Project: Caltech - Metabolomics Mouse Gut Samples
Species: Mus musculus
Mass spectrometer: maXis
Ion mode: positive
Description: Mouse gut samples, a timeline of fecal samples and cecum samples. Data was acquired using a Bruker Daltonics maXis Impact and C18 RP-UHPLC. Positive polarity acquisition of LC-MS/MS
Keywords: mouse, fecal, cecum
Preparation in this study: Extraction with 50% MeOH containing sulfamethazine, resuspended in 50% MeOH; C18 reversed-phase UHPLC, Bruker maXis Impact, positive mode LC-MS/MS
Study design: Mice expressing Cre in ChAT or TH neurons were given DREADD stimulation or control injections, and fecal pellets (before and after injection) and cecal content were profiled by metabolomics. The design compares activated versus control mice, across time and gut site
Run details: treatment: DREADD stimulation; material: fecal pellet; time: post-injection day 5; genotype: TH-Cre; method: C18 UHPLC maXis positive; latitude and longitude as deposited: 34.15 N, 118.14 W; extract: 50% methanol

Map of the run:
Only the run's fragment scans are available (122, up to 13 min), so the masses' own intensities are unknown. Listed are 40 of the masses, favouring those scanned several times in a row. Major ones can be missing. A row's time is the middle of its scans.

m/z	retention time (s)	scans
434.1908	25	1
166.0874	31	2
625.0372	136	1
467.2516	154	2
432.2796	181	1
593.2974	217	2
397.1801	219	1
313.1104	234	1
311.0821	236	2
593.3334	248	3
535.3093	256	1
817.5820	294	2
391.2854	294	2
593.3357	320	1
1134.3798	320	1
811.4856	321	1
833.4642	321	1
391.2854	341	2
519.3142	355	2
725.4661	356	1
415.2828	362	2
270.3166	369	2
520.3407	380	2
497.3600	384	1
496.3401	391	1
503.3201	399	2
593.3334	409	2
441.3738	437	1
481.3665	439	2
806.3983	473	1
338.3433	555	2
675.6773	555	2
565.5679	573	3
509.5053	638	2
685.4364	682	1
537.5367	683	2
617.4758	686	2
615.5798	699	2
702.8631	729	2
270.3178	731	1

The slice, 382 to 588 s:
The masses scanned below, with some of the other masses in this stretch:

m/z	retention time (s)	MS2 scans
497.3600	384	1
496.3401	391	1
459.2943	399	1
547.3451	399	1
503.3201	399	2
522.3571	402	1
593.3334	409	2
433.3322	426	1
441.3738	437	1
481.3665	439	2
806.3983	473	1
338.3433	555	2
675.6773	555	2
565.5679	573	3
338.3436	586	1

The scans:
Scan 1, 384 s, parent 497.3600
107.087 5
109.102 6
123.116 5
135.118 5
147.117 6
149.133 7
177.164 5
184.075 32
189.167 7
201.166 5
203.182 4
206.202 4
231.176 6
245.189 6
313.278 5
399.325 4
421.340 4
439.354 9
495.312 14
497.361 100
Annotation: Low-mass fragments fit 149.133 C11H17+, 147.117 C11H15+, 135.118 C10H15+, 109.102 C8H13+, 107.087 C8H11+.

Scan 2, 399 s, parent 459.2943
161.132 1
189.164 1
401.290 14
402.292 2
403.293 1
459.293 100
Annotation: Likely formula C22H44O8 ([M+Na]+, ion C22H44NaO8+).
Ranked candidates for C22H44O8 [M+Na]+: CCCCCCCCCCOCCOCCOCCOCCOCCOCC(=O)O: 0.45; none of these: 0.55

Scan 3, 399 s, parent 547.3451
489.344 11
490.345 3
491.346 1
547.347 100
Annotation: Likely formula C26H52O10 ([M+Na]+, ion C26H52NaO10+). This scan alone may not settle the call.
Ranked candidates for C26H52O10 [M+Na]+: CCCCCCCCCCOCCOCCOCCOCCOCCOCCOCCOCC(=O)O: 0.33; none of these: 0.67

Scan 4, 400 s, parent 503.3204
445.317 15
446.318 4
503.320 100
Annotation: Tentative composition C24H48NaO9+.
Ranked candidates for C24H48O9 [M+Na]+: CCCCCCCCCCOCCOCCOCCOCCOCCOCCOCC(=O)O: 0.43; none of these: 0.57

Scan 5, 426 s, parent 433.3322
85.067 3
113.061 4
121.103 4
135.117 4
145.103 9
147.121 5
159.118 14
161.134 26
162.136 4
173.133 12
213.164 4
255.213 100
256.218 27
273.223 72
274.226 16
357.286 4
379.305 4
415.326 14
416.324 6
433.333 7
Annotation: Tentative composition C27H45O4+. The call may need more than this one scan.
Ranked candidates for C27H44O4 [M+H]+: Gitogenin, CC1CCC2(OC1)OC1CC3C4CCC5CC(O)C(O)CC5(C)C4CCC3(C)C1C2C: 0.13; CC1CCC2(OC1)OC1CC3C4CCC5C(O)C(O)CCC5(C)C4CCC3(C)C1C2C: 0.08; 5beta-spirostan-1beta,3alpha-diol, CC1CCC2(OC1)OC1CC3C4CCC5CC(O)CC(O)C5(C)C4CCC3(C)C1C2C: 0.05; Chlorogenin, CC1CCC2(OC1)OC1CC3C4CC(O)C5CC(O)CCC5(C)C4CCC3(C)C1C2C: 0.03; none of these: 0.71

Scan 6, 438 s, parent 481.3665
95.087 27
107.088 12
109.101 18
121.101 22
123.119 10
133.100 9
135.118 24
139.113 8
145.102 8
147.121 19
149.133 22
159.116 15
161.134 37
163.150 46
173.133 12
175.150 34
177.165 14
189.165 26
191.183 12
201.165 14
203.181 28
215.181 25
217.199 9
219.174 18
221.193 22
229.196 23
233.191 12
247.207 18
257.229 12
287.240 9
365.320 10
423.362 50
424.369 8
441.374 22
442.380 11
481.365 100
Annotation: Low-mass fragments fit 163.150 C12H19+, 161.134 C12H17+, 135.118 C10H15+, 121.101 C9H13+, 95.087 C7H11+. Formula candidates: C30H50NaO3+ 0.24.

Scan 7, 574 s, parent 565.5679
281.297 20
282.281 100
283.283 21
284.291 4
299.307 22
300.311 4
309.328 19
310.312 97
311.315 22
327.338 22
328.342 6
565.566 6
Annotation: [M+H]+ of C36H72N2O2; probably N-[2-(hexadecanoylamino)ethyl]octadecanamide, CCCCCCCCCCCCCCCCCC(=O)NCCNC(=O)CCCCCCCCCCCCCCC or a near isomer. Class: Fatty Acyls.

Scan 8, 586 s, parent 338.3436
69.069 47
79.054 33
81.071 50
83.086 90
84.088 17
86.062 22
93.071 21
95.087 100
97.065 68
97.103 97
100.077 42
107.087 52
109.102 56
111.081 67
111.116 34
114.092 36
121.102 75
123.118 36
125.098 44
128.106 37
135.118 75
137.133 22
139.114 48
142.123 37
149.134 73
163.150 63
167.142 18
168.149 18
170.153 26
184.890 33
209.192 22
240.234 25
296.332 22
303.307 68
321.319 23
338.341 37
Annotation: Mass differences fit NH3 to 321.319, H2O + NH3 to 303.307. Likely formula C22H43NO ([M+H]+, ion C22H44NO+). Class: Fatty Acyls.

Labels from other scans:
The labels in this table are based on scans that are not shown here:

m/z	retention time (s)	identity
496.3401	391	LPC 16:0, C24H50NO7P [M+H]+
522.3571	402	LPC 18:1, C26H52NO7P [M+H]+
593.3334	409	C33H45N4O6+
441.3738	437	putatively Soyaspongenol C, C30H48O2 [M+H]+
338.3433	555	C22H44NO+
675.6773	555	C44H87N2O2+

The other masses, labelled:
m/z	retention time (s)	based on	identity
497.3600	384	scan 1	not assigned
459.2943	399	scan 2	probably C22H44O8 [M+Na]+
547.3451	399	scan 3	probably C26H52O10 [M+Na]+
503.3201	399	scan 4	tentatively C24H48NaO9+
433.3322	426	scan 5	tentatively C27H45O4+
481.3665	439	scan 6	not assigned
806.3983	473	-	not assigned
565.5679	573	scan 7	likely N-[2-(hexadecanoylamino)ethyl]octadecanamide or an isomer, C36H72N2O2 [M+H]+, usually a lab contaminant
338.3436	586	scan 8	probably C22H43NO [M+H]+